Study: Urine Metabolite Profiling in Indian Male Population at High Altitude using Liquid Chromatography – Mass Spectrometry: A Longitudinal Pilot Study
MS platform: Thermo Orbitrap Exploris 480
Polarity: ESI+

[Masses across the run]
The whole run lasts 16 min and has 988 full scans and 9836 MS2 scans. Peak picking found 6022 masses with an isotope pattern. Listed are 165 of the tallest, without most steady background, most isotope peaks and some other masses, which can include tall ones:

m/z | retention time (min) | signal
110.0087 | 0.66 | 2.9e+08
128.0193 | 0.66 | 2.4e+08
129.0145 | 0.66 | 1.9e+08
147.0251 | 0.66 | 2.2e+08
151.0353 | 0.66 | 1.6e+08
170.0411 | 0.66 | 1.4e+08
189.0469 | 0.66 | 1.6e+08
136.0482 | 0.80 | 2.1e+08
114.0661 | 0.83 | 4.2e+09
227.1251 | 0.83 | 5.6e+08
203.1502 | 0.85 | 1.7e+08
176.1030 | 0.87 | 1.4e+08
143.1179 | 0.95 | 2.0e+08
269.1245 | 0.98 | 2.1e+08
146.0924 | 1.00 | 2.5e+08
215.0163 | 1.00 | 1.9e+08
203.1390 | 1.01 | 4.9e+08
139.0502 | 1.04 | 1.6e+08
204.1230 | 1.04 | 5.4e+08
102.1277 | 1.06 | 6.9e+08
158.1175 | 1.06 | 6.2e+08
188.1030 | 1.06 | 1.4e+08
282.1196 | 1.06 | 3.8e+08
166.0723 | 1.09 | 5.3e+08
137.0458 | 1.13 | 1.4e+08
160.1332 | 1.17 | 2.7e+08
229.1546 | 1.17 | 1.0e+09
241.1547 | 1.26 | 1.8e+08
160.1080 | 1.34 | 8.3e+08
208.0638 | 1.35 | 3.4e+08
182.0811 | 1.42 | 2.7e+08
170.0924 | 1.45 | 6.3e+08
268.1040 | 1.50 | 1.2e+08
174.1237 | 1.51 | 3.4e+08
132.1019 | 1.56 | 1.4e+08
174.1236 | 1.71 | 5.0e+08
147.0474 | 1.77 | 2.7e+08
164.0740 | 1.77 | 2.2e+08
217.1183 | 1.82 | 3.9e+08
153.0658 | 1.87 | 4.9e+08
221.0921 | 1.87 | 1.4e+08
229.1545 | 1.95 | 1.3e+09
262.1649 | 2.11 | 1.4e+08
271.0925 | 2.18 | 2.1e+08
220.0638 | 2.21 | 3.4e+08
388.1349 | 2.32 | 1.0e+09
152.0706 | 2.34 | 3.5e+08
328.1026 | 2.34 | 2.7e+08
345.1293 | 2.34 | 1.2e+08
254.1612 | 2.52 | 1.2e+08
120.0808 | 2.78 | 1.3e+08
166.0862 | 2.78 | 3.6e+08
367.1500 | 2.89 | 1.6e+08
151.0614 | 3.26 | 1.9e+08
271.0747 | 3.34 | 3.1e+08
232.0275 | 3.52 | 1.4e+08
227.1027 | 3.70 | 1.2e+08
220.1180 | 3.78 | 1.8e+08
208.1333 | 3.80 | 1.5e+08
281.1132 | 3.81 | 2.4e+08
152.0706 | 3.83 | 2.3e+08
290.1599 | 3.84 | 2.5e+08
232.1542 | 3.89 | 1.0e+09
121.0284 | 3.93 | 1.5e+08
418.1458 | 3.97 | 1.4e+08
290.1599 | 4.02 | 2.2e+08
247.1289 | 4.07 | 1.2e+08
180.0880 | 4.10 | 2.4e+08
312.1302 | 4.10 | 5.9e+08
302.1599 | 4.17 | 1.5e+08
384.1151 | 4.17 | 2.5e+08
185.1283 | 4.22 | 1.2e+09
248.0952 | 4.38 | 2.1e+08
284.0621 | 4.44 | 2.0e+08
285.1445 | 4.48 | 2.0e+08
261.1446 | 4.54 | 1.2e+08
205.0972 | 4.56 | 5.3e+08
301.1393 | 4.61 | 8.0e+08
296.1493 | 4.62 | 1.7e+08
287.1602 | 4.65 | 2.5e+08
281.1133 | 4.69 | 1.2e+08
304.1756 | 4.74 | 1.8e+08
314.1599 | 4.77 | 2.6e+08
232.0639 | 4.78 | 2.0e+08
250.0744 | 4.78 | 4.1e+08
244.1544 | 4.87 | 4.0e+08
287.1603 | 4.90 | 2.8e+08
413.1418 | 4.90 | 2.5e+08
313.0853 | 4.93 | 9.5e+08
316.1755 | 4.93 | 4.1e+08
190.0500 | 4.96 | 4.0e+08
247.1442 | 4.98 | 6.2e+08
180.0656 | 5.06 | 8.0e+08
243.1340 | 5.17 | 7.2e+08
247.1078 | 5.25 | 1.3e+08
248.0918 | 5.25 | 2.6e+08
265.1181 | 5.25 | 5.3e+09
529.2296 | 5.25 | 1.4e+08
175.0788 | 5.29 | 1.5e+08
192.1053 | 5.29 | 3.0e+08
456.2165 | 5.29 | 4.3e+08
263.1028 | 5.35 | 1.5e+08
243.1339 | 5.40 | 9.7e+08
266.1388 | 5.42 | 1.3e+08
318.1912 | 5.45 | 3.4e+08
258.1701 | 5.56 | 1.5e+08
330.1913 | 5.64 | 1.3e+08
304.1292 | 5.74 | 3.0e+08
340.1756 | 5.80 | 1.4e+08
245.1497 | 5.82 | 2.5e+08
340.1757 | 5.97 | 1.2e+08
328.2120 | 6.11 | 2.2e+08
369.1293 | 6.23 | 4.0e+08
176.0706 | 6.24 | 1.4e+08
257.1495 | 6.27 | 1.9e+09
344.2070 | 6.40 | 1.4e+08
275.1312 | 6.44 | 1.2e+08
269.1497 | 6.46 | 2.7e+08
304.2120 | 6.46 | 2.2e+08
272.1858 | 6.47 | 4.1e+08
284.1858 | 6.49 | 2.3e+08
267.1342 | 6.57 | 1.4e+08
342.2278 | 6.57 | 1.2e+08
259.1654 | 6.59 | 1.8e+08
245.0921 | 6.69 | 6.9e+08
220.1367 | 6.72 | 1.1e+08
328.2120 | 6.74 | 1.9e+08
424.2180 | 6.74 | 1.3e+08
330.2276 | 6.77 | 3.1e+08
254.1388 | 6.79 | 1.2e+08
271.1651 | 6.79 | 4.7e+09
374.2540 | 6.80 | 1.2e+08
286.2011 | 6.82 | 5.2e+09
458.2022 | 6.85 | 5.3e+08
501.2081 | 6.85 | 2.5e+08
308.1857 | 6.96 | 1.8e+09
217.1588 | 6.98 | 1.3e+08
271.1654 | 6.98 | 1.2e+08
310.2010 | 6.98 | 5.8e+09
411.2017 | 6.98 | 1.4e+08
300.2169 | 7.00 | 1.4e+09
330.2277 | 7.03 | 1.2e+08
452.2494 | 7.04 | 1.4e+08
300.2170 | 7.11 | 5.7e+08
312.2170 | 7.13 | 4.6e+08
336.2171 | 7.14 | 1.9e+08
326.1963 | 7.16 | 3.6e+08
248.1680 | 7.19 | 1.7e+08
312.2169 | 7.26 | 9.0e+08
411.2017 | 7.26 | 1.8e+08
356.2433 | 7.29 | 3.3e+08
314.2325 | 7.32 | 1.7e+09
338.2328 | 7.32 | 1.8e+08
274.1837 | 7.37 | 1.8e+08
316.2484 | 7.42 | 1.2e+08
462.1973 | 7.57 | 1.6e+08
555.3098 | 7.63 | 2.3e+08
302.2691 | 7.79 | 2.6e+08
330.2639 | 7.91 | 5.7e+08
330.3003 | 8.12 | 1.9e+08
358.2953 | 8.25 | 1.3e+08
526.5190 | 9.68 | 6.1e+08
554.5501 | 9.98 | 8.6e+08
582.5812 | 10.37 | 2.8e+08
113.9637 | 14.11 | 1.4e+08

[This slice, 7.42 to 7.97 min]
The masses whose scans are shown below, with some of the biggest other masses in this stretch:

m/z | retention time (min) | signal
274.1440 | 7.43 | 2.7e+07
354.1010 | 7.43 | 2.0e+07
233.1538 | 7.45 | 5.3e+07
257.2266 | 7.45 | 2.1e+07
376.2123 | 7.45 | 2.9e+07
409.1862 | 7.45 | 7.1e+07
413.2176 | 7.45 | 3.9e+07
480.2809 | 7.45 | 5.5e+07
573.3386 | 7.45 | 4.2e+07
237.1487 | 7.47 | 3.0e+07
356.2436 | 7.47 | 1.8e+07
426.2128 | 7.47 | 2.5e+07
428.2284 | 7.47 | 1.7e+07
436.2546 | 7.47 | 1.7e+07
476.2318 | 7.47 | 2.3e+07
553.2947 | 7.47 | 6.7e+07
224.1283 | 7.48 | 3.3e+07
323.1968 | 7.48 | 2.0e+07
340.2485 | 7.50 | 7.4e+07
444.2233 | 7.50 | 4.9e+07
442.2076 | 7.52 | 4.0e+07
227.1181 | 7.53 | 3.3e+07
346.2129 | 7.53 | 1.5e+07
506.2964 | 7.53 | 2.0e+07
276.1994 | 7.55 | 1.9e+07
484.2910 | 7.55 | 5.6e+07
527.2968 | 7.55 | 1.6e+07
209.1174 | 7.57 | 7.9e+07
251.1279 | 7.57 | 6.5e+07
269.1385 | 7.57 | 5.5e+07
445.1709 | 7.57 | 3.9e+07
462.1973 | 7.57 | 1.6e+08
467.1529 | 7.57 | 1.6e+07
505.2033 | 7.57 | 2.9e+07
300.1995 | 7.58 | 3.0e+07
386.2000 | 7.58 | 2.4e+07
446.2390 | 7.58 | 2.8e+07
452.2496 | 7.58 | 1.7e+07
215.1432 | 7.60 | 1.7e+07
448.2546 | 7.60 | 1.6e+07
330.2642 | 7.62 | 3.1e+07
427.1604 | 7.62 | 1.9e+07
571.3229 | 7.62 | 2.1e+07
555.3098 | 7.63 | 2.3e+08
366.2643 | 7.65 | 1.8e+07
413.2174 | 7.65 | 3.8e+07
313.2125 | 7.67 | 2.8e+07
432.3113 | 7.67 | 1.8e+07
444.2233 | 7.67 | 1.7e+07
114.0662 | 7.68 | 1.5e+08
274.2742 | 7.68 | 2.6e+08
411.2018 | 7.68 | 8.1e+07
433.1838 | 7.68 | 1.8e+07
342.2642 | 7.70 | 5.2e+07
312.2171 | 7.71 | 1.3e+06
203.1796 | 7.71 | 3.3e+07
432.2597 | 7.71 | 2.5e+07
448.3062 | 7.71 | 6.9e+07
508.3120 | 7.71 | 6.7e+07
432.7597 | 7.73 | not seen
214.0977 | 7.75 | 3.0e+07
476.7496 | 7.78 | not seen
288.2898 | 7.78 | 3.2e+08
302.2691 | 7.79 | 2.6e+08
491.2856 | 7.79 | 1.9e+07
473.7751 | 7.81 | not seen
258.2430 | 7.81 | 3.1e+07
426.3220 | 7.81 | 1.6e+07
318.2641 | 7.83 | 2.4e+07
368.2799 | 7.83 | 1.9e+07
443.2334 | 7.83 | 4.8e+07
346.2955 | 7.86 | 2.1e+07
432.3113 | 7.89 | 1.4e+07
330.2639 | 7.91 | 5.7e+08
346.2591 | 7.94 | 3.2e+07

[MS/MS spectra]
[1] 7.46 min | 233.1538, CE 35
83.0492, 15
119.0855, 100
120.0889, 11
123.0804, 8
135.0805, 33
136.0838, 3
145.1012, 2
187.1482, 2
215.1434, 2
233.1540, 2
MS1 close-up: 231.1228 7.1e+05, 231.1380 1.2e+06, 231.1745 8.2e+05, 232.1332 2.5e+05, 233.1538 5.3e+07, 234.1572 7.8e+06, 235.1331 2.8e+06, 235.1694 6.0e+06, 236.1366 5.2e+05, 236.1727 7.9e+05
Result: Composition C15H21O2+; not identified further.
Annotated peaks: 83.0492: C5H7O+ | 119.0855: C9H11+ | 123.0804: C8H11O+ | 135.0805: C9H11O+ (loss of C6H10O) | 233.1540: C15H21O2+ precursor

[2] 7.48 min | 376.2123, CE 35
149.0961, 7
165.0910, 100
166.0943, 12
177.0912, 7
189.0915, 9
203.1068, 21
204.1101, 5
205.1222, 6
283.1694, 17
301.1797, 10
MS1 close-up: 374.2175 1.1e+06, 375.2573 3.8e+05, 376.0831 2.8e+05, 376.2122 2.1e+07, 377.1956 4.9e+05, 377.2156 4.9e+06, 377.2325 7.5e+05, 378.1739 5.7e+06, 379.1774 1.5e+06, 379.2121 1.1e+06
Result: Composition C21H30NO5+; not identified further.
Annotated peaks: 149.0961: C10H13O+ | 165.0910: C10H13O2+ | 177.0912: C11H13O2+ | 189.0915: C12H13O2+ | 203.1068: C13H15O2+ | 205.1222: C13H17O2+ | 283.1694: C19H23O2+ (loss of C2H7NO3) | 301.1797: C19H25O3+ (loss of C2H5NO2)

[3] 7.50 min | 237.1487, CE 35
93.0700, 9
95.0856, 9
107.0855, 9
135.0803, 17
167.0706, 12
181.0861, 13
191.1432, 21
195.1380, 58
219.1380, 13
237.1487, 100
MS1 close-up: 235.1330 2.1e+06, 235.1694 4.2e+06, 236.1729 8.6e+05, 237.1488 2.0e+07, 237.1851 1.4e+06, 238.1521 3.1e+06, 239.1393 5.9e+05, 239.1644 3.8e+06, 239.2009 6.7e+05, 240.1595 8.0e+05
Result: Composition C14H21O3+; not identified further.
Annotated peaks: 93.0700: C7H9+ | 95.0856: C7H11+ | 107.0855: C8H11+ | 135.0803: C9H11O+ | 167.0706: C9H11O3+ (loss of C5H10) | 181.0861: C10H13O3+ (loss of C4H8) | 191.1432: C13H19O+ (loss of CH2O2) | 195.1380: C12H19O2+ (loss of C2H2O) | 219.1380: C14H19O2+ (loss of H2O) | 237.1487: C14H21O3+ precursor

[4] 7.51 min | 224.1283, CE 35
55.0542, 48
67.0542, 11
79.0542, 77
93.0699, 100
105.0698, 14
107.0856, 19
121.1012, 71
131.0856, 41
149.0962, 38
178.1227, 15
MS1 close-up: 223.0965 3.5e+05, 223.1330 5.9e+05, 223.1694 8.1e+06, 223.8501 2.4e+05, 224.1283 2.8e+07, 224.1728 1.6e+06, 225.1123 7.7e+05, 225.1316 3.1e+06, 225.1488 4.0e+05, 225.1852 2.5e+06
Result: Composition C12H18NO3+; not identified further. Likely class: Carboxylic acids and derivatives.
Annotated peaks: 55.0542: C4H7+ | 67.0542: C5H7+ | 79.0542: C6H7+ | 93.0699: C7H9+ | 105.0698: C8H9+ | 107.0856: C8H11+ | 121.1012: C9H13+ | 131.0856: C10H11+ (loss of C2H7NO3) | 149.0962: C10H13O+ (loss of C2H5NO2) | 178.1227: C11H16NO+ (loss of CH2O2)

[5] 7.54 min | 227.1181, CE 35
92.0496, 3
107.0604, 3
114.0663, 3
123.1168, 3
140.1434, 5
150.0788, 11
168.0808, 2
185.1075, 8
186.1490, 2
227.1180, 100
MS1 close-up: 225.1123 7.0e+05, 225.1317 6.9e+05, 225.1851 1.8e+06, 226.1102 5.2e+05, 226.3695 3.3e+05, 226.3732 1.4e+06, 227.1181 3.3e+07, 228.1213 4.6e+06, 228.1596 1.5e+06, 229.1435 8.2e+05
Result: Composition C14H15N2O+; not identified further. Likely class: Benzene and substituted derivatives.
Annotated peaks: 92.0496: C6H6N+ | 107.0604: C6H7N2+ | 150.0788: C8H10N2O+• | 168.0808: C12H10N+ (loss of C2H5NO) | 185.1075: C12H13N2+ (loss of C2H2O) | 227.1180: C14H15N2O+ precursor

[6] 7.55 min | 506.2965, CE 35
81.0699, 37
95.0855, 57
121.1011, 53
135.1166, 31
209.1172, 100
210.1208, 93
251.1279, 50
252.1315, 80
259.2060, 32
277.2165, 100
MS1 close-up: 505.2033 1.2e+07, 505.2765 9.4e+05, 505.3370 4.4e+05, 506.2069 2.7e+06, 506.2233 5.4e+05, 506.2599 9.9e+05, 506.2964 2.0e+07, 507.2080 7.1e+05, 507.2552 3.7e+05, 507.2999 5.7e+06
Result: Composition C24H44NO10+; not identified further. A better scan would help confirm this.
Annotated peaks: 81.0699: C6H9+ | 95.0855: C7H11+ | 121.1011: C9H13+ | 135.1166: C10H15+ | 209.1172: C12H17O3+ | 251.1279: C14H19O4+ | 259.2060: C18H27O+ | 277.2165: C18H29O2+

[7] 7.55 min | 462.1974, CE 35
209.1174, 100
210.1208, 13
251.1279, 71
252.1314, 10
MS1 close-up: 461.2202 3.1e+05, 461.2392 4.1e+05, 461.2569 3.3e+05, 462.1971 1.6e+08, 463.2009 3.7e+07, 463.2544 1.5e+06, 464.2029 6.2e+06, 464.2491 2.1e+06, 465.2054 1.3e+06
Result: C20H32NO11+; most likely C20H28O11 as [M+NH4]+. No structure assigned.
Annotated peaks: 209.1174: C12H17O3+ | 251.1279: C14H19O4+

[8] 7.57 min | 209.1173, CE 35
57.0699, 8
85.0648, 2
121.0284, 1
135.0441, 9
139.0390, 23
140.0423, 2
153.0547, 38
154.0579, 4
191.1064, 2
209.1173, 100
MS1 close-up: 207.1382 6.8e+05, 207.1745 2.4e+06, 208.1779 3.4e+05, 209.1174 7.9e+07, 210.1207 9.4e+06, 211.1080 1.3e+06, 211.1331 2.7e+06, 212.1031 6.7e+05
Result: Appears at about the same time as scan 7, whose fragments include this mass, so it may be a piece formed before the scan. Going by this scan only: Composition C12H17O3+; not identified further.
Annotated peaks: 57.0699: C4H9+ | 85.0648: C5H9O+ | 135.0441: C8H7O2+ (loss of C4H10O) | 139.0390: C7H7O3+ (loss of C5H10) | 153.0547: C8H9O3+ (loss of C4H8) | 191.1064: C12H15O2+ (loss of H2O) | 209.1173: C12H17O3+ precursor

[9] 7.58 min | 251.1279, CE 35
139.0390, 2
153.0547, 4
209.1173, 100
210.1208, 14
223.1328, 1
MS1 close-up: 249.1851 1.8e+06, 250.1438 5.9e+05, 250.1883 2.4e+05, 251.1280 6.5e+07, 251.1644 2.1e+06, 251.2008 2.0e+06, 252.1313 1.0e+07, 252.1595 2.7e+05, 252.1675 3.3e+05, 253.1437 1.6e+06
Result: Elutes with scan 7, whose fragments include this mass, so it may be a piece formed before the scan. Going by this scan only: Composition C14H19O4+; not identified further.
Annotated peaks: 209.1173: C12H17O3+ (loss of C2H2O)
Possible structures (probability): CCCCCc1oc(CCC(=O)O)c(C(=O)O)c1C as [M+H-H2O]+: 0.12 | (7-methoxy-2,2-dimethyl-3,4-dihydrochromen-6-yl) acetate, COc1cc2c(cc1OC(C)=O)CCC(C)(C)O2 as [M+H]+: 0.10 | not listed: 0.78

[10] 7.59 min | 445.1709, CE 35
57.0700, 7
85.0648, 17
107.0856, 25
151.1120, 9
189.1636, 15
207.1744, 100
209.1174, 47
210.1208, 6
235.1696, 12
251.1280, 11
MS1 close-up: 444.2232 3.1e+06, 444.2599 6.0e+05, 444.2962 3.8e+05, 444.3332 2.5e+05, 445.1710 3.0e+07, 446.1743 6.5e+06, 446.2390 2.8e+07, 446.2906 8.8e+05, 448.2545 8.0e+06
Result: Ion formula probably C20H29O11+.
Annotated peaks: 57.0700: C4H9+ | 85.0648: C5H9O+ | 107.0856: C8H11+ | 151.1120: C10H15O+ | 189.1636: C14H21+ | 207.1744: C14H23O+ | 209.1174: C12H17O3+ | 235.1696: C15H23O2+ | 251.1280: C14H19O4+

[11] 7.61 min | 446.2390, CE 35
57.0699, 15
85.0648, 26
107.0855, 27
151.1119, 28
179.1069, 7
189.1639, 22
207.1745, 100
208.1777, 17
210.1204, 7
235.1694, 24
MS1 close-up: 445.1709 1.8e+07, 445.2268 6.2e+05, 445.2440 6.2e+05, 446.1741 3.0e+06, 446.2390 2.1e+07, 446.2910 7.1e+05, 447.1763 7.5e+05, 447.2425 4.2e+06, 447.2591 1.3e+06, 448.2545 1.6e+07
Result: C21H36NO9+; most likely C21H32O9 as [M+NH4]+. No structure assigned.
Annotated peaks: 57.0699: C4H9+ | 85.0648: C5H9O+ | 107.0855: C8H11+ | 151.1119: C10H15O+ | 179.1069: C11H15O2+ | 189.1639: C14H21+ | 207.1745: C14H23O+ | 235.1694: C15H23O2+

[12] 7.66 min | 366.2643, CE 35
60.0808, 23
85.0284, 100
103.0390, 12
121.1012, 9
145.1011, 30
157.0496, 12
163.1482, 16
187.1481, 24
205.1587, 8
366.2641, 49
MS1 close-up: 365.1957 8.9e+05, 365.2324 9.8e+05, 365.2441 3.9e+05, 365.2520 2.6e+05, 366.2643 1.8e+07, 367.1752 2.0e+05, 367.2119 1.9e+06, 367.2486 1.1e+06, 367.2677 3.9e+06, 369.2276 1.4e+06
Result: [M+H]+ of CAR 14:3, C21H35NO4 (rule-based lipid annotation).
Annotated peaks: 60.0808: C3H10N+ | 85.0284: C4H5O2+ | 103.0390: C4H7O3+ | 121.1012: C9H13+ | 145.1011: C11H13+ | 157.0496: C7H9O4+ | 163.1482: C12H19+ | 187.1481: C14H19+ | 205.1587: C14H21O+ | 366.2641: C21H36NO4+ precursor

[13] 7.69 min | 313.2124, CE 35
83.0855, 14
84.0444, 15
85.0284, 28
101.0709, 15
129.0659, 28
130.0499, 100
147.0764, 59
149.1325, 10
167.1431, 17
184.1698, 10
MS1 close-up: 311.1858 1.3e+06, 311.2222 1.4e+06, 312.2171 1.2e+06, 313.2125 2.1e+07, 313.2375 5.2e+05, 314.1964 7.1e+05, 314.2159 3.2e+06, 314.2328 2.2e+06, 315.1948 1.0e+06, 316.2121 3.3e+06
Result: Composition C16H29N2O4+; not identified further.
Annotated peaks: 83.0855: C6H11+ | 84.0444: C4H6NO+ | 85.0284: C4H5O2+ | 101.0709: C4H9N2O+ | 129.0659: C5H9N2O2+ | 130.0499: C5H8NO3+ | 147.0764: C5H11N2O3+ | 149.1325: C11H17+ | 167.1431: C11H19O+ | 184.1698: C11H22NO+

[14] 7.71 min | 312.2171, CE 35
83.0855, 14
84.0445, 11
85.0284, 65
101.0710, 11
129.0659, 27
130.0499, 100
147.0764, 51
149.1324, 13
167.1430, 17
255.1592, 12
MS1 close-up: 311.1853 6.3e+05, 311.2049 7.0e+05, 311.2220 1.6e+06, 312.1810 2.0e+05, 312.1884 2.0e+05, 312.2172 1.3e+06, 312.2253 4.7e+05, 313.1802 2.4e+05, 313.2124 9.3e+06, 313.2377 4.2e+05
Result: Ion formula probably C17H30NO4+.
Annotated peaks: 83.0855: C6H11+ | 84.0445: C4H6NO+ | 85.0284: C4H5O2+ | 130.0499: C5H8NO3+ | 149.1324: C11H17+ | 167.1430: C11H19O+ | 255.1592: C14H23O4+ (loss of C3H7N)

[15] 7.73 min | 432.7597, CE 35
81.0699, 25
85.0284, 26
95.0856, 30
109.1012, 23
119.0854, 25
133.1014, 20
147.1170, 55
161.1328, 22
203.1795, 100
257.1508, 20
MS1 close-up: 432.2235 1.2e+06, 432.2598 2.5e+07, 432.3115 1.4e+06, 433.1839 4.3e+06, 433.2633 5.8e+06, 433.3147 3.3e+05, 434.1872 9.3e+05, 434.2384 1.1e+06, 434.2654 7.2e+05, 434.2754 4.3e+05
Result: Fragments with one fitting formula: 161.1328 C12H17+, 147.1170 C11H15+, 133.1014 C10H13+, 119.0854 C9H11+, 109.1012 C8H13+, 95.0856 C7H11+, 85.0284 C4H5O2+, 81.0699 C6H9+.

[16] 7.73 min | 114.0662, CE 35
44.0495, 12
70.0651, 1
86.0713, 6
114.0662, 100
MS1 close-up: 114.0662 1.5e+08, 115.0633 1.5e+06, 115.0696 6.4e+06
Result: C4H8N3O+; most likely C4H7N3O as [M+H]+. No structure assigned.
Annotated peaks: 44.0495: C2H6N+ (loss of C2H2N2O) | 86.0713: C3H8N3+ (loss of CO) | 114.0662: C4H8N3O+ precursor
Possible structures for C4H7N3O [M+H]+ (probability): Creatinine, CN1CC(=O)NC1=N: 0.30 | not listed: 0.70

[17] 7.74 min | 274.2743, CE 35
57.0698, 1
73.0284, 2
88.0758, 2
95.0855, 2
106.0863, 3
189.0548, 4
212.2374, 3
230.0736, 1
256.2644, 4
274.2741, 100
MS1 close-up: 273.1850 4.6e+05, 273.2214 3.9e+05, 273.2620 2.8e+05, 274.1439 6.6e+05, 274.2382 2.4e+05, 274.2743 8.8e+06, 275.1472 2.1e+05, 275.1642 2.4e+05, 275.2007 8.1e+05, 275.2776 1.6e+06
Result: Composition C16H36NO2+; not identified further.
Annotated peaks: 57.0698: C4H9+ | 73.0284: C3H5O2+ | 88.0758: C4H10NO+ | 95.0855: C7H11+ | 106.0863: C4H12NO2+ | 212.2374: C14H30N+ (loss of C2H6O2) | 256.2644: C16H34NO+ (loss of H2O) | 274.2741: C16H36NO2+ precursor
Possible structures (probability): Palmitic acid, CCCCCCCCCCCCCCCC(=O)O as [M+NH4]+: 0.26 | Lauryldiethanolamine, CCCCCCCCCCCCN(CCO)CCO as [M+H]+: 0.15 | not listed: 0.59

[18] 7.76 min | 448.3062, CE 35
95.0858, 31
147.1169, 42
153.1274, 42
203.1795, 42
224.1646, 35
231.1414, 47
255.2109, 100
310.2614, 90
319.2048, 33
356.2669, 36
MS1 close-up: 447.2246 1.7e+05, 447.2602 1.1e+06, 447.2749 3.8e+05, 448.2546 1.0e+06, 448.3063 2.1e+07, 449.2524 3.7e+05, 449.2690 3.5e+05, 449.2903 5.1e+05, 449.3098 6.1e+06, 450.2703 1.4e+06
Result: C26H42NO5+; most likely C26H41NO5 as [M+H]+. No structure assigned. Likely class: Steroids and steroid derivatives. A better scan would help confirm this.
Annotated peaks: 95.0858: C7H11+ | 147.1169: C11H15+ | 153.1274: C10H17O+ | 203.1795: C15H23+ | 224.1646: C13H22NO2+ | 255.2109: C19H27+ | 319.2048: C23H27O+
Possible structures for C26H41NO5 [M+H]+ (probability): CC(CCC(=O)NCC(=O)O)C1CCC2C3CCC4CC(O)CCC4(C)C3CC(=O)C12C (in silico): 0.11 | not listed: 0.89

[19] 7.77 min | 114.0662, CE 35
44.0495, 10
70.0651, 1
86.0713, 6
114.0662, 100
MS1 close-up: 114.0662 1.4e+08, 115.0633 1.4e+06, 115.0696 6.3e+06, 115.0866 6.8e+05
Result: C4H8N3O+; most likely C4H7N3O as [M+H]+. No structure assigned.
Annotated peaks: 44.0495: C2H6N+ (loss of C2H2N2O) | 86.0713: C3H8N3+ (loss of CO) | 114.0662: C4H8N3O+ precursor
Possible structures for C4H7N3O [M+H]+ (probability): Creatinine, CN1CC(=O)NC1=N: 0.31 | not listed: 0.69

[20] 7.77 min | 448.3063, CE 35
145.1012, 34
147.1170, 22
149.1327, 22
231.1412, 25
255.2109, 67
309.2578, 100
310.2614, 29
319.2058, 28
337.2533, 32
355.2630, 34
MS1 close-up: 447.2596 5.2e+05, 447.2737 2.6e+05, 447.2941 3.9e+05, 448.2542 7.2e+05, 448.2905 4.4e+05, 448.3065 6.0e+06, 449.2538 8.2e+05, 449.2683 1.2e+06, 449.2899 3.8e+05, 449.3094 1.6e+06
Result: C26H42NO5+; most likely C26H41NO5 as [M+H]+. No structure assigned. Likely class: Steroids and steroid derivatives.
Annotated peaks: 145.1012: C11H13+ | 147.1170: C11H15+ | 149.1327: C11H17+ | 255.2109: C19H27+ | 309.2578: C23H33+ | 319.2058: C23H27O+ | 337.2533: C24H33O+ | 355.2630: C24H35O2+ (loss of C2H7NO3)
Possible structures for C26H41NO5 [M+H]+ (probability): CC(=CCC(=O)NCC(=O)O)C1CCC2C3C(O)CC4CC(O)CCC4(C)C3CCC12C (in silico): 0.15 | not listed: 0.85

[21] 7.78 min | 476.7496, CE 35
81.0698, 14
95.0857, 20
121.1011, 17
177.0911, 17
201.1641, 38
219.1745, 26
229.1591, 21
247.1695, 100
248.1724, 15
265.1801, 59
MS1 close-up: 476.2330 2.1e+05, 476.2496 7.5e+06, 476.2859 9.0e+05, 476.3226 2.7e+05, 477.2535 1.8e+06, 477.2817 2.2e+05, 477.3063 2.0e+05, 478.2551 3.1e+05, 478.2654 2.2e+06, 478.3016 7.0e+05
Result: Fragments with one fitting formula: 121.1011 C9H13+, 95.0857 C7H11+, 81.0698 C6H9+.

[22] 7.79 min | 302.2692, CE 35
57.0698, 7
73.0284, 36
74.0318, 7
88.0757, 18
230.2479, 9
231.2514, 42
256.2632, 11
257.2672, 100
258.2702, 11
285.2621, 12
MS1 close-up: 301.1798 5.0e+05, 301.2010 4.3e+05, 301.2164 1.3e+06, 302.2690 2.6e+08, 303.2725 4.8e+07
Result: Composition C17H36NO3+; not identified further. A better scan would help confirm this. Much of the strong signal is not assigned to this ion.

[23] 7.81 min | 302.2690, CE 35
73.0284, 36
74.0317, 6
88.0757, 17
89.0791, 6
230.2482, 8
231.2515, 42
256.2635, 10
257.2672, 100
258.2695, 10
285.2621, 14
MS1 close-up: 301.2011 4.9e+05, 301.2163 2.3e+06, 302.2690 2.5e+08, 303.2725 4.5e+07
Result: Composition C17H36NO3+; not identified further. A better scan would help confirm this. Much of the strong signal is not assigned to this ion.

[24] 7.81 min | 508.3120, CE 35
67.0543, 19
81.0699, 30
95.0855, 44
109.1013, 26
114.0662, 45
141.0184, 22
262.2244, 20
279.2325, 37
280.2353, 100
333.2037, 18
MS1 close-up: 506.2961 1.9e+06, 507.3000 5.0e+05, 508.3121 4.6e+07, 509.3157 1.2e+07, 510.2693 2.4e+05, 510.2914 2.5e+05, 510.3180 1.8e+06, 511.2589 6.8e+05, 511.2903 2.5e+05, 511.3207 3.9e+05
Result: Ion formula probably C24H46NO10+.
Annotated peaks: 67.0543: C5H7+ | 81.0699: C6H9+ | 95.0855: C7H11+ | 109.1013: C8H13+ | 141.0184: C6H5O4+ | 279.2325: C18H31O2+
Possible structures for C24H42O10 [M+NH4]+ (probability): 9-Hydroxy-10-O-glucuronoside-12Z-octadecenoate, CCCCCC=CCC(OC1OC(C(=O)O)C(O)C(O)C1O)C(O)CCCCCCCC(=O)O: 0.20 | 12-Hydroxy-13-O-glucuronoside-octadec-9Z-enoate, CCCCCC(O)C(CC=CCCCCCCCC(=O)O)OC1OC(C(=O)O)C(O)C(O)C1O: 0.15 | 10-Hydroxy-octadec-12Z-enoate-9-glucuronide, CCCCCC=CCC(O)C(CCCCCCCC(=O)O)OC1OC(C(=O)O)C(O)C(O)C1O: 0.05 | not listed: 0.60

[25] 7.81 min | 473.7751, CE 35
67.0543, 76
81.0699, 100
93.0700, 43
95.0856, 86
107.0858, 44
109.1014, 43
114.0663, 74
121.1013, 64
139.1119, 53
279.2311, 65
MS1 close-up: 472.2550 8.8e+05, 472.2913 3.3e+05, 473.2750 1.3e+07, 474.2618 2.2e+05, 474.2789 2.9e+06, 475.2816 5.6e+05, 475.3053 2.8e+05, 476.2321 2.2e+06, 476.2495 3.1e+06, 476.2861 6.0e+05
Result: Fragments with one fitting formula: 139.1119 C9H15O+, 121.1013 C9H13+, 114.0663 C4H8N3O+, 109.1014 C8H13+, 107.0858 C8H11+, 95.0856 C7H11+, 93.0700 C7H9+, 81.0699 C6H9+, 67.0543 C5H7+.

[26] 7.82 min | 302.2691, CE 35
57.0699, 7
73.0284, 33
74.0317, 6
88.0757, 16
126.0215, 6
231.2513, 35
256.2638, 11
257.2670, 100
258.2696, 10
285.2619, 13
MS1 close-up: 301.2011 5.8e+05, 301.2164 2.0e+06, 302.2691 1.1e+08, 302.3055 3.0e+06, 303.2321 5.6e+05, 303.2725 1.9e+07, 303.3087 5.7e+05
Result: Composition C17H36NO3+; not identified further. A better scan would help confirm this. Much of the strong signal is not assigned to this ion.

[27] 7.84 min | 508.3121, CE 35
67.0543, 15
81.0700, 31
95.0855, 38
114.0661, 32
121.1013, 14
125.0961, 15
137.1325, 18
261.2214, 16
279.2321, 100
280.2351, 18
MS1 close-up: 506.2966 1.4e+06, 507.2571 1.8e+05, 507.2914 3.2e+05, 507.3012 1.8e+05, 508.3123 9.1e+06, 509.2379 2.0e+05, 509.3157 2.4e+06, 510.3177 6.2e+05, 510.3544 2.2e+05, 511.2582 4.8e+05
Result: C24H46NO10+; most likely C24H42O10 as [M+NH4]+. No structure assigned. Likely class: Fatty Acyls. A better scan would help confirm this.
Annotated peaks: 67.0543: C5H7+ | 81.0700: C6H9+ | 95.0855: C7H11+ | 121.1013: C9H13+ | 125.0961: C8H13O+ | 137.1325: C10H17+ | 261.2214: C18H29O+ | 279.2321: C18H31O2+
Possible structures for C24H42O10 [M+NH4]+ (probability): 12-Hydroxy-13-O-glucuronoside-octadec-9Z-enoate, CCCCCC(O)C(CC=CCCCCCCCC(=O)O)OC1OC(C(=O)O)C(O)C(O)C1O: 0.10 | 12-O-Glucuronoside-13-hydroxyoctadec-9Z-enoate, CCCCCC(OC1OC(C(=O)O)C(O)C(O)C1O)C(O)CC=CCCCCCCCC(=O)O: 0.10 | 9-Hydroxy-10-O-glucuronoside-12Z-octadecenoate, CCCCCC=CCC(OC1OC(C(=O)O)C(O)C(O)C1O)C(O)CCCCCCCC(=O)O: 0.05 | 10-Hydroxy-octadec-12Z-enoate-9-glucuronide, CCCCCC=CCC(O)C(CCCCCCCC(=O)O)OC1OC(C(=O)O)C(O)C(O)C1O: 0.04 | not listed: 0.71

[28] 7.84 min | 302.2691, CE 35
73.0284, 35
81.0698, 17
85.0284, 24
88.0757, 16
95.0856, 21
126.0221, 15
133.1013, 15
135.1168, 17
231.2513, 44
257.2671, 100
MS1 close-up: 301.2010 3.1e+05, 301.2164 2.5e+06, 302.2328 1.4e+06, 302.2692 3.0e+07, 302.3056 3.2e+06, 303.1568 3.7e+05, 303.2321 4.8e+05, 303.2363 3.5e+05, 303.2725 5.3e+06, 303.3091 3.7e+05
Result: C17H36NO3+; most likely C17H35NO3 as [M+H]+. No structure assigned. A better scan would help confirm this.
Annotated peaks: 73.0284: C3H5O2+ | 81.0698: C6H9+ | 85.0284: C4H5O2+ | 88.0757: C4H10NO+ | 95.0856: C7H11+ | 133.1013: C10H13+ | 135.1168: C10H15+

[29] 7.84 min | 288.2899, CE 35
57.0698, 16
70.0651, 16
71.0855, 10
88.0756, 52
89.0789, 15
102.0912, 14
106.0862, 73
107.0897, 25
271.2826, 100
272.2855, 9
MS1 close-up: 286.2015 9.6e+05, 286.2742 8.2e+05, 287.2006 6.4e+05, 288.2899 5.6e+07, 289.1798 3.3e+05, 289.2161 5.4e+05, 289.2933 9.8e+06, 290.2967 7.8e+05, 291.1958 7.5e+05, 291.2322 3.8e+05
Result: Composition C17H38NO2+; not identified further.
Annotated peaks: 57.0698: C4H9+ | 71.0855: C5H11+

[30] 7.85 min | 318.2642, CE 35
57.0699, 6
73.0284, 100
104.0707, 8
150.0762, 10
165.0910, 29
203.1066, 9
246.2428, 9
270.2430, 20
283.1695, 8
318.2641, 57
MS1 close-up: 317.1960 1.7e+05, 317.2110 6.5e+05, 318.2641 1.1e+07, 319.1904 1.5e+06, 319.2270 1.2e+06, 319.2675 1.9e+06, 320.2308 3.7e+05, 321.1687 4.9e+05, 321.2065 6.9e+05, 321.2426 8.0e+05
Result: Formula candidates: C17H36NO4+ 0.80. Assuming C17H36NO4+: fragments: 270.2430 C16H32NO2+, 246.2428 C14H32NO2+, 165.0910 C10H13O2+, 150.0762 C5H12NO4+, 104.0707 C4H10NO2+, 73.0284 C3H5O2+, 57.0699 C4H9+.

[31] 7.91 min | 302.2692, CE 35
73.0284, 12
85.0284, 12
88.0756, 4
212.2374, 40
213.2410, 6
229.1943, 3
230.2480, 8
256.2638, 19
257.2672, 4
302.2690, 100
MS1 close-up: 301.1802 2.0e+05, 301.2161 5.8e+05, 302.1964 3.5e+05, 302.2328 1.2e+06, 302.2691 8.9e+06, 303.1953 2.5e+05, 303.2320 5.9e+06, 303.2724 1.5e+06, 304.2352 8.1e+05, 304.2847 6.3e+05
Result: C17H36NO3+; most likely C17H35NO3 as [M+H]+. No structure assigned.
Annotated peaks: 73.0284: C3H5O2+ | 85.0284: C4H5O2+ | 88.0756: C4H10NO+ | 212.2374: C14H30N+ (loss of C3H6O3) | 230.2480: C14H32NO+ (loss of C3H4O2) | 256.2638: C16H34NO+ (loss of CH2O2) | 302.2690: C17H36NO3+ precursor

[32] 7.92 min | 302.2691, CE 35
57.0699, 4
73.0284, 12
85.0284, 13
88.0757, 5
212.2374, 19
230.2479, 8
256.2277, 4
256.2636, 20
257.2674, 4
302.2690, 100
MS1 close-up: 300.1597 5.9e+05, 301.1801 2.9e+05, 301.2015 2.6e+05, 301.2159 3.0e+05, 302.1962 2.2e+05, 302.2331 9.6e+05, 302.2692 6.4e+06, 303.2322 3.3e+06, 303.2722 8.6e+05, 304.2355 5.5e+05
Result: Composition C17H36NO3+; not identified further.
Annotated peaks: 57.0699: C4H9+ | 73.0284: C3H5O2+ | 85.0284: C4H5O2+ | 88.0757: C4H10NO+ | 212.2374: C14H30N+ (loss of C3H6O3) | 230.2479: C14H32NO+ (loss of C3H4O2) | 256.2277: C15H30NO2+ (loss of C2H6O) | 256.2636: C16H34NO+ (loss of CH2O2) | 302.2690: C17H36NO3+ precursor

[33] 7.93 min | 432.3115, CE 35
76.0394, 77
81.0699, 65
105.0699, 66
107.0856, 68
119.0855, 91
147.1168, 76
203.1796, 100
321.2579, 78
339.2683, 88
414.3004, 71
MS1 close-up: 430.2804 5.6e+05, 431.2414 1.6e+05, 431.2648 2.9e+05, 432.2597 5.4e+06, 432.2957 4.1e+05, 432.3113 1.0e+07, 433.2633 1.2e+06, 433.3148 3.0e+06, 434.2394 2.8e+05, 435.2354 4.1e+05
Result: Composition C26H42NO4+; not identified further. Likely class: Steroids and steroid derivatives.
Annotated peaks: 76.0394: C2H6NO2+ | 81.0699: C6H9+ | 105.0699: C8H9+ | 107.0856: C8H11+ | 119.0855: C9H11+ | 147.1168: C11H15+ | 203.1796: C15H23+ | 321.2579: C24H33+ | 339.2683: C24H35O+ (loss of C2H7NO3) | 414.3004: C26H40NO3+ (loss of H2O)

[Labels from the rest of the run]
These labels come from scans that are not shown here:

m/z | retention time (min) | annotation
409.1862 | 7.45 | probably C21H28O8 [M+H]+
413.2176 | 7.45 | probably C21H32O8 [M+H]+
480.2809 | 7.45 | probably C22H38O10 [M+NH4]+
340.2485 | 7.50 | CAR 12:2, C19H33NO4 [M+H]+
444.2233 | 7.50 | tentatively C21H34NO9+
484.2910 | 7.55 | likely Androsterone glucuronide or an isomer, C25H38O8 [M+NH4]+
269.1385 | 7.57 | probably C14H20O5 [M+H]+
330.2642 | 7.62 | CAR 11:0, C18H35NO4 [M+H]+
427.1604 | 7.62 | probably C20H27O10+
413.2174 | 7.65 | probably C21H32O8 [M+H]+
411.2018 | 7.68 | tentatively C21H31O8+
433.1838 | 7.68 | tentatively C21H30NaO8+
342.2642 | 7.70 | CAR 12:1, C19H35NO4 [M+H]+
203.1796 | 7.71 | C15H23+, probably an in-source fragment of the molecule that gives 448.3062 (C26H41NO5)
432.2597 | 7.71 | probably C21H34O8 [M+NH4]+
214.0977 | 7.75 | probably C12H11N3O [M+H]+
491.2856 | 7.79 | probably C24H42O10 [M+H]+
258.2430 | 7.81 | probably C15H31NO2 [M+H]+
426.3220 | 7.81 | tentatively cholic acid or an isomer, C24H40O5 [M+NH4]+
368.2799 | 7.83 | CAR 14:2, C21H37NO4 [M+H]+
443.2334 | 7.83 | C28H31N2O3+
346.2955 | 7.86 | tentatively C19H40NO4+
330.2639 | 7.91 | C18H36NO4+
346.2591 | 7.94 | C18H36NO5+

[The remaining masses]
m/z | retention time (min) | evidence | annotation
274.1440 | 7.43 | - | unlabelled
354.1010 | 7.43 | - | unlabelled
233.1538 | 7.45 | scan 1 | C15H21O2+
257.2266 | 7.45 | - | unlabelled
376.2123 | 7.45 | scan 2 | C21H30NO5+
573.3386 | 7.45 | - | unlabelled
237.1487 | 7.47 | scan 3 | C14H21O3+
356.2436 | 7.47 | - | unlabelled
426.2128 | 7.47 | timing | probably [M+NH4]+ of the molecule that gives 409.1862 (C21H28O8)
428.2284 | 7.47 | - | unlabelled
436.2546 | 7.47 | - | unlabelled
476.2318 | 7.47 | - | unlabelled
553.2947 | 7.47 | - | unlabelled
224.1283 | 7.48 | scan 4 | C12H18NO3+
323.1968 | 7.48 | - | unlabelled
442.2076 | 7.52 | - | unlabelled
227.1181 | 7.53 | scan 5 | C14H15N2O+
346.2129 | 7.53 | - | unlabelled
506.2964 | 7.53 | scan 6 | probably C24H44NO10+
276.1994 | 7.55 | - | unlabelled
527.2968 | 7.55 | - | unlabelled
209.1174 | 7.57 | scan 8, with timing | C12H17O3+, probably an in-source fragment of the molecule that gives 462.1973 (C20H28O11)
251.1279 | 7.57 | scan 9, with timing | C14H19O4+, probably an in-source fragment of the molecule that gives 462.1973 (C20H28O11)
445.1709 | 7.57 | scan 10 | tentatively C20H29O11+
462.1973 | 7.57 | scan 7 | probably C20H28O11 [M+NH4]+
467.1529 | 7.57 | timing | probably [M+Na]+ of the molecule that gives 462.1973 (C20H28O11)
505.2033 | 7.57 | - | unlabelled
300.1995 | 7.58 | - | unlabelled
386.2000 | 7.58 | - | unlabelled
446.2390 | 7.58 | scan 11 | probably C21H32O9 [M+NH4]+
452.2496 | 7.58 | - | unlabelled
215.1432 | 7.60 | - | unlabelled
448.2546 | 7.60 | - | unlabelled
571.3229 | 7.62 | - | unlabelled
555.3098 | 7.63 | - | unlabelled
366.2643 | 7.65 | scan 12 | CAR 14:3, C21H35NO4 [M+H]+
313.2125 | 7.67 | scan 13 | C16H29N2O4+
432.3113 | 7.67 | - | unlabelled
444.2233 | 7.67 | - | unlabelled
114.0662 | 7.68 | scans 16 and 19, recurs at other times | probably C4H7N3O [M+H]+ (perhaps background, or a peak's tail)
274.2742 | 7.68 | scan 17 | C16H36NO2+
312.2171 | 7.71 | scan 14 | tentatively C17H30NO4+
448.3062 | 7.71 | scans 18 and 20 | probably C26H41NO5 [M+H]+
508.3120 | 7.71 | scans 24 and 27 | probably C24H42O10 [M+NH4]+
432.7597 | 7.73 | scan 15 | unlabelled
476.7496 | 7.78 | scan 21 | unlabelled
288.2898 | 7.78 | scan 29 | C17H38NO2+
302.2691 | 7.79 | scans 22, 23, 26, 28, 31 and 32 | probably C17H35NO3 [M+H]+
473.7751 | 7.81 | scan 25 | unlabelled
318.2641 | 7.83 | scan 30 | unlabelled
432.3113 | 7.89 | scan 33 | C26H42NO4+

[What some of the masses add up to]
- At 7.45 min, 2 masses probably come from one molecule, C21H28O8: 409.1862 [M+H]+ and 426.2128 [M+NH4]+.
- At 7.57 min, 4 masses probably come from one molecule, C20H28O11: 462.1973 [M+NH4]+, 467.1529 [M+Na]+, 209.1174 fragment and 251.1279 fragment.
- At 7.71 min, 2 masses probably come from one molecule, C26H41NO5: 448.3062 [M+H]+ and 203.1796 fragment.